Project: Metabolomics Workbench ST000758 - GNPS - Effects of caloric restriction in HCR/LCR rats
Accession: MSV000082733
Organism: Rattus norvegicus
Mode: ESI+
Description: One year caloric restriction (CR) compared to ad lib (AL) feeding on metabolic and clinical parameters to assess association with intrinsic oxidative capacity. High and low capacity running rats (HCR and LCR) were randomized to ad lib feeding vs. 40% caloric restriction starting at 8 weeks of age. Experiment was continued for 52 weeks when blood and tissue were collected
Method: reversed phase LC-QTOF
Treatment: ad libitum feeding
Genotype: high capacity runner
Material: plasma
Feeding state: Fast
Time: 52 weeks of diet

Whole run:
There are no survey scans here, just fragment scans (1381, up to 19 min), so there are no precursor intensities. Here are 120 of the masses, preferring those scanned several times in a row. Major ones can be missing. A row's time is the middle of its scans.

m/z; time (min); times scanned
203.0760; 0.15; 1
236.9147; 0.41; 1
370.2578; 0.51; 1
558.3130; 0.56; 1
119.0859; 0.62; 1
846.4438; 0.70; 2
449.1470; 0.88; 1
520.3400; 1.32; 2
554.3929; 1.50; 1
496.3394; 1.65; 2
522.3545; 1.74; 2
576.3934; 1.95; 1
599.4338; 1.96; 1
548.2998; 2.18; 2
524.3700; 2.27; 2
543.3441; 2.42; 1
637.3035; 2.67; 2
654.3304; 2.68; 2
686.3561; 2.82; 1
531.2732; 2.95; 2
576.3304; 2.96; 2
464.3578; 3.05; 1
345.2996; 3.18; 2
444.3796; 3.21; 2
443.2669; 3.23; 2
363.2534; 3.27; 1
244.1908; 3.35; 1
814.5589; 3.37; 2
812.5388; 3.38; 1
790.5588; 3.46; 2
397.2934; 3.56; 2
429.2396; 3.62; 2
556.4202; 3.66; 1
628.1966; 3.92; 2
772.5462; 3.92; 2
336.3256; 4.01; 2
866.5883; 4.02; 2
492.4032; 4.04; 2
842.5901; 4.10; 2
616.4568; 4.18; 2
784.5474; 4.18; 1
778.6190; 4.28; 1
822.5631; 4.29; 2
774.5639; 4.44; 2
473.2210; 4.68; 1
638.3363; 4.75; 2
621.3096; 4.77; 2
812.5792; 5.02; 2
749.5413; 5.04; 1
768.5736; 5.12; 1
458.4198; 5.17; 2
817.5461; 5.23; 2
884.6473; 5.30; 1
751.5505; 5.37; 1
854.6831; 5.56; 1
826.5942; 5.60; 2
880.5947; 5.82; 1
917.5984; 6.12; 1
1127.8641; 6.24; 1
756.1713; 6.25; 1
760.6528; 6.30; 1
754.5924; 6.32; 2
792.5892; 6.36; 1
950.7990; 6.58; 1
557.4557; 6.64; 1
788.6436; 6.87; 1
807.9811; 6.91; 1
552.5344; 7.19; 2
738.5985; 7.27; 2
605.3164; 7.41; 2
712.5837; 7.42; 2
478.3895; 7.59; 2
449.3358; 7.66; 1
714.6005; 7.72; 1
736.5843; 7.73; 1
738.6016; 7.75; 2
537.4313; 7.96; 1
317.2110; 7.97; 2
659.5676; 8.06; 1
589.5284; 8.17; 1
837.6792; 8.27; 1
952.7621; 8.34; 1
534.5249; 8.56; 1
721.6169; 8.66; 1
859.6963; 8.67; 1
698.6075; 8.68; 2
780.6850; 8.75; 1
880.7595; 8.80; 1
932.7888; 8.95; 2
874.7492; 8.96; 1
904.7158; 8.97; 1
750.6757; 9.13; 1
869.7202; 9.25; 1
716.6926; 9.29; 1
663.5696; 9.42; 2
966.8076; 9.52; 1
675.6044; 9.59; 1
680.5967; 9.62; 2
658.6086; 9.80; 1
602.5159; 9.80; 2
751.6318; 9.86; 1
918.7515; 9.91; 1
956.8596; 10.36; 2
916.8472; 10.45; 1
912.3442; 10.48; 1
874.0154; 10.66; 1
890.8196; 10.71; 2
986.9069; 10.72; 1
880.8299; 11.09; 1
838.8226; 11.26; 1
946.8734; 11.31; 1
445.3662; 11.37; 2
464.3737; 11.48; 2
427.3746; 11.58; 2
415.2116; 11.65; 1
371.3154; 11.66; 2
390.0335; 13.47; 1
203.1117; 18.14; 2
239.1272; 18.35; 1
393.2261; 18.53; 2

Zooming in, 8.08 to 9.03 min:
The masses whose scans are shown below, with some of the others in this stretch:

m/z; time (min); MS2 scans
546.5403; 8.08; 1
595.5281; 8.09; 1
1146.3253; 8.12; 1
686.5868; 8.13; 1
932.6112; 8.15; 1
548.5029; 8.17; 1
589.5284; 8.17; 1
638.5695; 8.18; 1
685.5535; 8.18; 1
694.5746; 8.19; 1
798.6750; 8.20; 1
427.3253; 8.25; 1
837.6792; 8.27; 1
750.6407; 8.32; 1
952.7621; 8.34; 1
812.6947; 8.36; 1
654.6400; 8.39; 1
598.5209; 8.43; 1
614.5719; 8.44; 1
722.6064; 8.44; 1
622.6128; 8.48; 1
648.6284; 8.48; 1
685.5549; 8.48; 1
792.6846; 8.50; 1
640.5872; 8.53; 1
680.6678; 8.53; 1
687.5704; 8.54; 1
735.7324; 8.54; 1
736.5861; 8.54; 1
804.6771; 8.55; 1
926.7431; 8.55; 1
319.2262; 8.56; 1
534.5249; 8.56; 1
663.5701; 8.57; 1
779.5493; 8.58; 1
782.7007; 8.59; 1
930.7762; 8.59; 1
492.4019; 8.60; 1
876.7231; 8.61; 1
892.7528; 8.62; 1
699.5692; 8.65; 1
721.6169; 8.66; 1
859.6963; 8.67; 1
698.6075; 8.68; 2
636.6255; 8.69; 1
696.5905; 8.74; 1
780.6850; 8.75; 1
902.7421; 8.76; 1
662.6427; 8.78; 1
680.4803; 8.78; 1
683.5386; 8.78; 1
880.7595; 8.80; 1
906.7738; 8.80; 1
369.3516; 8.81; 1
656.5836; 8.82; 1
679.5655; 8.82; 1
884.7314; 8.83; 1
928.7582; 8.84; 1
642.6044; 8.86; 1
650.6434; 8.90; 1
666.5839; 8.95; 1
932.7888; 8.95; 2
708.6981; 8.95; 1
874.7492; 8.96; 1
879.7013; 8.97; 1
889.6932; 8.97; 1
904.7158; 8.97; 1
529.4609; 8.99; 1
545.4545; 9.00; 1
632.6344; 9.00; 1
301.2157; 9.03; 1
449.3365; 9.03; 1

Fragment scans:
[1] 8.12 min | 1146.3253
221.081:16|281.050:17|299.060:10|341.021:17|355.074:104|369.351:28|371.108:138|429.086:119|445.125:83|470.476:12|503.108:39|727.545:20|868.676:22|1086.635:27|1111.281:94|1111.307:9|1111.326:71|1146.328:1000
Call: Reads as siloxane background ion. (p = 0.95)

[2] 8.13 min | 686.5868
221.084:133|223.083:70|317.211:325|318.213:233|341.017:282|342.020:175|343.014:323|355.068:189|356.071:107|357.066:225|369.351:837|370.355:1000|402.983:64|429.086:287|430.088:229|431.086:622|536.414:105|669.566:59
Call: CE 20:6, C47H72O2, [M+NH4]+; cholesteryl ester by its class-specific fragments.
Annotated peaks:
m/z 221.084 C15H11NO+•
m/z 369.351 C27H45+
m/z 669.566 C47H73O2+

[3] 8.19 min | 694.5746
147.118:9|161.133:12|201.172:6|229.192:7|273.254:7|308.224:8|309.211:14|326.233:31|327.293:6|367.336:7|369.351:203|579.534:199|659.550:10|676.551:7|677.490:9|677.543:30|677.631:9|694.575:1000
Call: Likely formula C45H72O4 ([M+NH4]+, ion C45H76NO4+). (p = 0.91). Likely class: Steroids and steroid derivatives.
Annotated peaks:
m/z 147.118 C11H15+
m/z 161.133 C12H17+
m/z 326.233 C18H32NO4+
m/z 369.351 C27H45+
m/z 579.534 C37H71O4+
m/z 694.575 C45H76NO4+ precursor

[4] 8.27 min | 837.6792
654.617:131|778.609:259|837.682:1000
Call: Lipid SM 42:1;O2 (C47H95N2O6P, [M+Na]+); chains and positions are not fixed. (p = 0.94).
Annotated peaks:
m/z 654.617 C42H81NNaO2+
m/z 778.609 C44H86NNaO6P+
m/z 837.682 C47H95N2NaO6P+ precursor

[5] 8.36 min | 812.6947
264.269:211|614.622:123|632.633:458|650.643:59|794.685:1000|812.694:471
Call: Likely formula C48H93NO8 ([M+H]+, ion C48H94NO8+). (p = 1.00). Likely class: Sphingolipids.
Annotated peaks:
m/z 264.269 C18H34N+
m/z 614.622 C42H80NO+
m/z 632.633 C42H82NO2+
m/z 794.685 C48H92NO7+
m/z 812.694 C48H94NO8+ precursor

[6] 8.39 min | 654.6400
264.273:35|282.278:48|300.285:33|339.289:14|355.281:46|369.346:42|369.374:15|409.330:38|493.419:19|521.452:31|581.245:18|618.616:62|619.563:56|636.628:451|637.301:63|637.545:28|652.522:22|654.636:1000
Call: Formula candidates: C41H84NO4+, score 0.80. The first would be C41H83NO4 as [M+H]+.

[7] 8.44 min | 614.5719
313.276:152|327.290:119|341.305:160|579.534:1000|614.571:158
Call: Ion formula probably C37H76NO5+.
Annotated peaks:
m/z 313.276 C19H37O3+
m/z 327.290 C20H39O3+
m/z 341.305 C21H41O3+
m/z 579.534 C37H71O4+
m/z 614.571 C37H76NO5+ precursor

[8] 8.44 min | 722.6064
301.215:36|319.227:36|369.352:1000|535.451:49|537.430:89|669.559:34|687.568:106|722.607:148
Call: Lipid CE 20:4;O2 (C47H76O4, [M+NH4]+); chains and positions are not fixed. (p = 0.92).
Annotated peaks:
m/z 369.352 C27H45+
m/z 535.451 C37H59O2+
m/z 537.430 C36H57O3+
m/z 722.607 C47H80NO4+ precursor

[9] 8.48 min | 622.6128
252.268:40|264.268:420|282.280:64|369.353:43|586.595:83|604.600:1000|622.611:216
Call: Cer 18:1;O2/22:0, C40H79NO3, [M+H]+; ceramide by its class-specific fragments.
Annotated peaks:
m/z 252.268 C17H34N+
m/z 282.280 C18H36NO+
m/z 586.595 C40H76NO+
m/z 622.611 C40H80NO3+ precursor

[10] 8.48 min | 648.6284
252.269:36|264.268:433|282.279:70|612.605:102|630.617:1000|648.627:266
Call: Level 3: Cer 18:1;O2/24:1 | C42H81NO3 | [M+H]+.
Annotated peaks:
m/z 264.268 C18H34N+
m/z 282.279 C18H36NO+
m/z 648.627 C42H82NO3+ precursor

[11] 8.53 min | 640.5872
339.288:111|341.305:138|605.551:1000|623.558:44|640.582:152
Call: Likely formula C39H74O5 ([M+NH4]+, ion C39H78NO5+). (p = 1.00). Likely class: Glycerolipids.
Annotated peaks:
m/z 341.305 C21H41O3+
m/z 605.551 C39H73O4+
m/z 640.582 C39H78NO5+ precursor

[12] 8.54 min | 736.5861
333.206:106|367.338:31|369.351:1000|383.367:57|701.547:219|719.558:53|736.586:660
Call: Likely formula C47H74O5 ([M+NH4]+, ion C47H78NO5+). (p = 0.93). Likely class: Steroids and steroid derivatives.
Annotated peaks:
m/z 333.206 C20H29O4+
m/z 369.351 C27H45+
m/z 383.367 C28H47+
m/z 736.586 C47H78NO5+ precursor

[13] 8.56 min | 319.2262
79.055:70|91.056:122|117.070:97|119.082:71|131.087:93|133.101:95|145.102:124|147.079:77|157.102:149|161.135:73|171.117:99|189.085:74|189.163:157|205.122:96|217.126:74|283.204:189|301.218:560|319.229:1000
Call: Composition C20H31O3+; not identified further. (p = 1.00).
Annotated peaks:
m/z 79.055 C6H7+
m/z 117.070 C9H9+
m/z 133.101 C10H13+
m/z 145.102 C11H13+
m/z 157.102 C12H13+
m/z 171.117 C13H15+
m/z 301.218 C20H29O2+
m/z 319.229 C20H31O3+ precursor

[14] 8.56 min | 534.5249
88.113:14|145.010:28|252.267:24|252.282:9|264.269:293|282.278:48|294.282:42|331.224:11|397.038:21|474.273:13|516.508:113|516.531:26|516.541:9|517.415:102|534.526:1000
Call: ceramide; Cer 18:1;O2/17:0; C35H69NO3; [M+H-H2O]+. Double-bond positions are not determined.
Annotated peaks:
m/z 88.113 C5H14N+
m/z 264.269 C18H34N+
m/z 534.526 C35H68NO2+ precursor

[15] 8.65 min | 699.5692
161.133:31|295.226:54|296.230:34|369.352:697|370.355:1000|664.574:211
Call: Ion formula probably C46H76NaO3+. This ion alone may not settle the call.

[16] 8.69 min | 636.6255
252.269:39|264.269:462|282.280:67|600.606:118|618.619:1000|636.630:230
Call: Fragments are those of a ceramide. Mass fits Cer 18:1;O2/23:0, C41H81NO3, as [M+H]+.
Annotated peaks:
m/z 264.269 C18H34N+
m/z 282.280 C18H36NO+
m/z 618.619 C41H80NO2+
m/z 636.630 C41H82NO3+ precursor

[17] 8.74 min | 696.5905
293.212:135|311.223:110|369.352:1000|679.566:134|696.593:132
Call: Likely formula C45H74O4 ([M+NH4]+, ion C45H78NO4+). (p = 0.99). Likely class: Steroids and steroid derivatives.
Annotated peaks:
m/z 293.212 C18H29O3+
m/z 311.223 C18H31O4+
m/z 369.352 C27H45+
m/z 679.566 C45H75O4+
m/z 696.593 C45H78NO4+ precursor

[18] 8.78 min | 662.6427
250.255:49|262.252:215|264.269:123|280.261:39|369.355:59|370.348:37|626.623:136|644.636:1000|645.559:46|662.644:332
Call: Likely formula C43H83NO3 ([M+H]+, ion C43H84NO3+). (p = 0.97).
Annotated peaks:
m/z 250.255 C17H32N+
m/z 262.252 C18H32N+
m/z 264.269 C18H34N+
m/z 626.623 C43H80NO+
m/z 644.636 C43H82NO2+
m/z 662.644 C43H84NO3+ precursor

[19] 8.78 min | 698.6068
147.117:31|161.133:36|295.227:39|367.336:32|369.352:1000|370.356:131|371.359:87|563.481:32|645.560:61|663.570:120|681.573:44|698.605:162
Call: Likely formula C45H76O4 ([M+NH4]+, ion C45H80NO4+). (p = 0.93). Likely class: Steroids and steroid derivatives.
Annotated peaks:
m/z 369.352 C27H45+
m/z 645.560 C45H73O2+
m/z 663.570 C45H75O3+
m/z 698.605 C45H80NO4+ precursor

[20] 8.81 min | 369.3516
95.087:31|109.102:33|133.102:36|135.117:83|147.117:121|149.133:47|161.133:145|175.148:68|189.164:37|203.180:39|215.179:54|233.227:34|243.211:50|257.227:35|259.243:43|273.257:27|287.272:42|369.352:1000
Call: Composition C27H45+; not identified further. (p = 1.00). Likely class: Steroids and steroid derivatives. Possibly formed in the source.
Annotated peaks:
m/z 95.087 C7H11+
m/z 109.102 C8H13+
m/z 133.102 C10H13+
m/z 135.117 C10H15+
m/z 147.117 C11H15+
m/z 149.133 C11H17+
m/z 161.133 C12H17+
m/z 175.148 C13H19+
m/z 189.164 C14H21+
m/z 203.180 C15H23+
m/z 215.179 C16H23+
m/z 233.227 C17H29+
m/z 243.211 C18H27+
m/z 257.227 C19H29+
m/z 259.243 C19H31+
m/z 369.352 C27H45+ precursor

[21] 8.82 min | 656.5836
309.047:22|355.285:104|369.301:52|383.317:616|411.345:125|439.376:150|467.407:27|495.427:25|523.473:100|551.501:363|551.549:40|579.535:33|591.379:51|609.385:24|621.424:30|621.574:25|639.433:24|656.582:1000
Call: Lipid: TG 36:0 (C39H74O6, [M+NH4]+).
Annotated peaks:
m/z 355.285 C21H39O4+
m/z 369.301 C22H41O4+
m/z 383.317 C23H43O4+
m/z 523.473 C33H63O4+
m/z 579.535 C37H71O4+
m/z 656.582 C39H78NO6+ precursor

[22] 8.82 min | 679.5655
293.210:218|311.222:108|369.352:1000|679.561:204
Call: Elutes with scan 17, and together they fit one molecule, C45H74O4, as [M+NH4]+ there and [M+H]+ here. That would make the ion C45H75O4+.
Annotated peaks:
m/z 311.222 C18H31O4+
m/z 369.352 C27H45+
m/z 679.561 C45H75O4+ precursor

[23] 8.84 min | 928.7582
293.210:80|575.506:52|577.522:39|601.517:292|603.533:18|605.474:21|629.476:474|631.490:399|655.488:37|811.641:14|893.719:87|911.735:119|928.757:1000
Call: Composition C55H103NNaO8+; not identified further. This ion alone may not settle the call. (p = 0.95).
Annotated peaks:
m/z 575.506 C37H67O4+
m/z 577.522 C37H69O4+
m/z 605.474 C35H66NaO6+
m/z 629.476 C37H66NaO6+
m/z 631.490 C37H68NaO6+
m/z 911.735 C55H100NaO8+
m/z 928.757 C55H103NNaO8+ precursor

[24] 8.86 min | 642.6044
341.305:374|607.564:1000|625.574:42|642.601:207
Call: DG 18:0_18:0, C39H76O5, [M+NH4]+; diacylglycerol by its class-specific fragments.
Annotated peaks:
m/z 341.305 C21H41O3+
m/z 642.601 C39H80NO5+ precursor

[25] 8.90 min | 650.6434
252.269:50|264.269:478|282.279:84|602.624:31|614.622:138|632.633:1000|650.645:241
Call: [M+H]+ of Cer 18:1;O2/24:0, C42H83NO3 (rule-based lipid annotation).
Annotated peaks:
m/z 252.269 C17H34N+
m/z 264.269 C18H34N+
m/z 282.279 C18H36NO+
m/z 614.622 C42H80NO+
m/z 632.633 C42H82NO2+
m/z 650.645 C42H84NO3+ precursor

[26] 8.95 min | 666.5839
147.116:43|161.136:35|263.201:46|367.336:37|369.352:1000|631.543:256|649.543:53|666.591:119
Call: Likely formula C44H72O3 ([M+NH4]+, ion C44H76NO3+). (p = 0.98). Likely class: Steroids and steroid derivatives.
Candidates for C44H72O3 [M+NH4]+, with the chance of each:
CCCCCc1ccc(CCCCCCCC(=O)OC2CCC3(C)C(=CCC4C3CCC3(C)C(C(C)CCCC(C)C)CCC43)C2)o1, p=11%
CCCCCc1cc(C)c(CCCCCCC(=O)OC2CCC3(C)C(=CCC4C3CCC3(C)C(C(C)CCCC(C)C)CCC43)C2)o1, p=5%
CCCc1cc(C)c(CCCCCCCCC(=O)OC2CCC3(C)C(=CCC4C3CCC3(C)C(C(C)CCCC(C)C)CCC43)C2)o1, p=5%
CCCCCCCc1cc(C)c(CCCCC(=O)OC2CCC3(C)C(=CCC4C3CCC3(C)C(C(C)CCCC(C)C)CCC43)C2)o1, p=5%
other, p=74%
Annotated peaks:
m/z 263.201 C17H27O2+
m/z 369.352 C27H45+
m/z 631.543 C44H71O2+
m/z 666.591 C44H76NO3+ precursor

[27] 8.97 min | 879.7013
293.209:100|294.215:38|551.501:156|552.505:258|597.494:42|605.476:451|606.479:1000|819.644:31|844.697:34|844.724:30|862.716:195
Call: Ion formula probably C54H96NaO7+. This ion alone may not settle the call.

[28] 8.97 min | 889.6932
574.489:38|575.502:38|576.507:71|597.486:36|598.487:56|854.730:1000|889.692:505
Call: Ion formula probably C55H94NaO7+. This ion alone may not settle the call. Much of the strong signal is not assigned to this ion.

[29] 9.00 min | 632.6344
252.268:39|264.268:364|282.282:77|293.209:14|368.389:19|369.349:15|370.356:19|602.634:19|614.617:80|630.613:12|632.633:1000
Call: The fragments point to ceramide: Cer 18:1;O2/24:0, C42H83NO3, [M+H-H2O]+.
Annotated peaks:
m/z 252.268 C17H34N+
m/z 264.268 C18H34N+
m/z 368.389 C24H50NO+
m/z 632.633 C42H82NO2+ precursor

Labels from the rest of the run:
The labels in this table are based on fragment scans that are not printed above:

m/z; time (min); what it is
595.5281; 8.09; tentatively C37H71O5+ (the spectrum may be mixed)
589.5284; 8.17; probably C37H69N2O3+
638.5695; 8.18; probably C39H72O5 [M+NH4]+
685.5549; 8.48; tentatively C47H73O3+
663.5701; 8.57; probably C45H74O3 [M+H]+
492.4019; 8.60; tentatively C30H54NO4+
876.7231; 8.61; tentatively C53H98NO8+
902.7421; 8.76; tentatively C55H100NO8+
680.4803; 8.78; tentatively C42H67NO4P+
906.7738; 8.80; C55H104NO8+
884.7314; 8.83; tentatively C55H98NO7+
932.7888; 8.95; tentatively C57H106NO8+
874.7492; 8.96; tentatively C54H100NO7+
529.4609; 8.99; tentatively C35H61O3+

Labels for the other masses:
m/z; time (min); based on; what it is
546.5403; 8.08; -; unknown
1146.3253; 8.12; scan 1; probably a siloxane background ion
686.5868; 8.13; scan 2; CE 20:6, C47H72O2 [M+NH4]+
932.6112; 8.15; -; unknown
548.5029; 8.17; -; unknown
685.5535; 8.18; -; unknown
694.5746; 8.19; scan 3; probably C45H72O4 [M+NH4]+
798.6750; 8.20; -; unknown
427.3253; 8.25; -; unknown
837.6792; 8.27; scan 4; SM 42:1;O2, C47H95N2O6P [M+Na]+
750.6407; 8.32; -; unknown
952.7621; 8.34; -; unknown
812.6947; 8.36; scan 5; probably C48H93NO8 [M+H]+
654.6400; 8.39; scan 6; unknown
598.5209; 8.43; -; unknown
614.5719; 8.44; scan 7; tentatively C37H76NO5+
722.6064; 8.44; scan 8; CE 20:4;O2, C47H76O4 [M+NH4]+
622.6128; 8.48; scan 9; Cer 18:1;O2/22:0, C40H79NO3 [M+H]+
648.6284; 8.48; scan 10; Cer 18:1;O2/24:1, C42H81NO3 [M+H]+
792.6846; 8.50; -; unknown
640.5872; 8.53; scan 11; probably C39H74O5 [M+NH4]+
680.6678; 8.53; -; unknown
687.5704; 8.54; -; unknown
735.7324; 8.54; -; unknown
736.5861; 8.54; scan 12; probably C47H74O5 [M+NH4]+
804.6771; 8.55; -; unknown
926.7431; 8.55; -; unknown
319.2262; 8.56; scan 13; C20H31O3+
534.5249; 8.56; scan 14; Cer 18:1;O2/17:0, C35H69NO3 [M+H-H2O]+
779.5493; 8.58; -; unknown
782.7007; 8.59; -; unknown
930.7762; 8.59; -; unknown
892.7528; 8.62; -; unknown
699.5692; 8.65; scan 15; tentatively C46H76NaO3+
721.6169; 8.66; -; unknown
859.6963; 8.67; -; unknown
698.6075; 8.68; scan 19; probably C45H76O4 [M+NH4]+
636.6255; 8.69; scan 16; Cer 18:1;O2/23:0, C41H81NO3 [M+H]+
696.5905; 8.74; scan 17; probably C45H74O4 [M+NH4]+
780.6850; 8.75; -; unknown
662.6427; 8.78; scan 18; probably C43H83NO3 [M+H]+
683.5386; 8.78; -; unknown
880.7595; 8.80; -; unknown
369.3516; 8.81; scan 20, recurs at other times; C27H45+ (perhaps background, or a peak's tail)
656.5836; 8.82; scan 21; TG 36:0, C39H74O6 [M+NH4]+
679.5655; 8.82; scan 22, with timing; probably [M+H]+ of the molecule that gives 696.5905 (C45H74O4)
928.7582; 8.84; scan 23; probably C55H103NNaO8+
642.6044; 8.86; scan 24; DG 18:0_18:0, C39H76O5 [M+NH4]+
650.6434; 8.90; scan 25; Cer 18:1;O2/24:0, C42H83NO3 [M+H]+
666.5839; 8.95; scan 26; probably C44H72O3 [M+NH4]+
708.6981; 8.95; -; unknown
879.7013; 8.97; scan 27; tentatively C54H96NaO7+
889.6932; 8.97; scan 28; tentatively C55H94NaO7+ (the spectrum may be mixed)
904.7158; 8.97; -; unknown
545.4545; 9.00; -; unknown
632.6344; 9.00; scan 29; Cer 18:1;O2/24:0, C42H83NO3 [M+H-H2O]+
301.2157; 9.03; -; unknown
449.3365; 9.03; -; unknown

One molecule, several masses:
- At 8.74 min, 2 masses probably come from one molecule, C45H74O4: 696.5905 [M+NH4]+ and 679.5655 [M+H]+.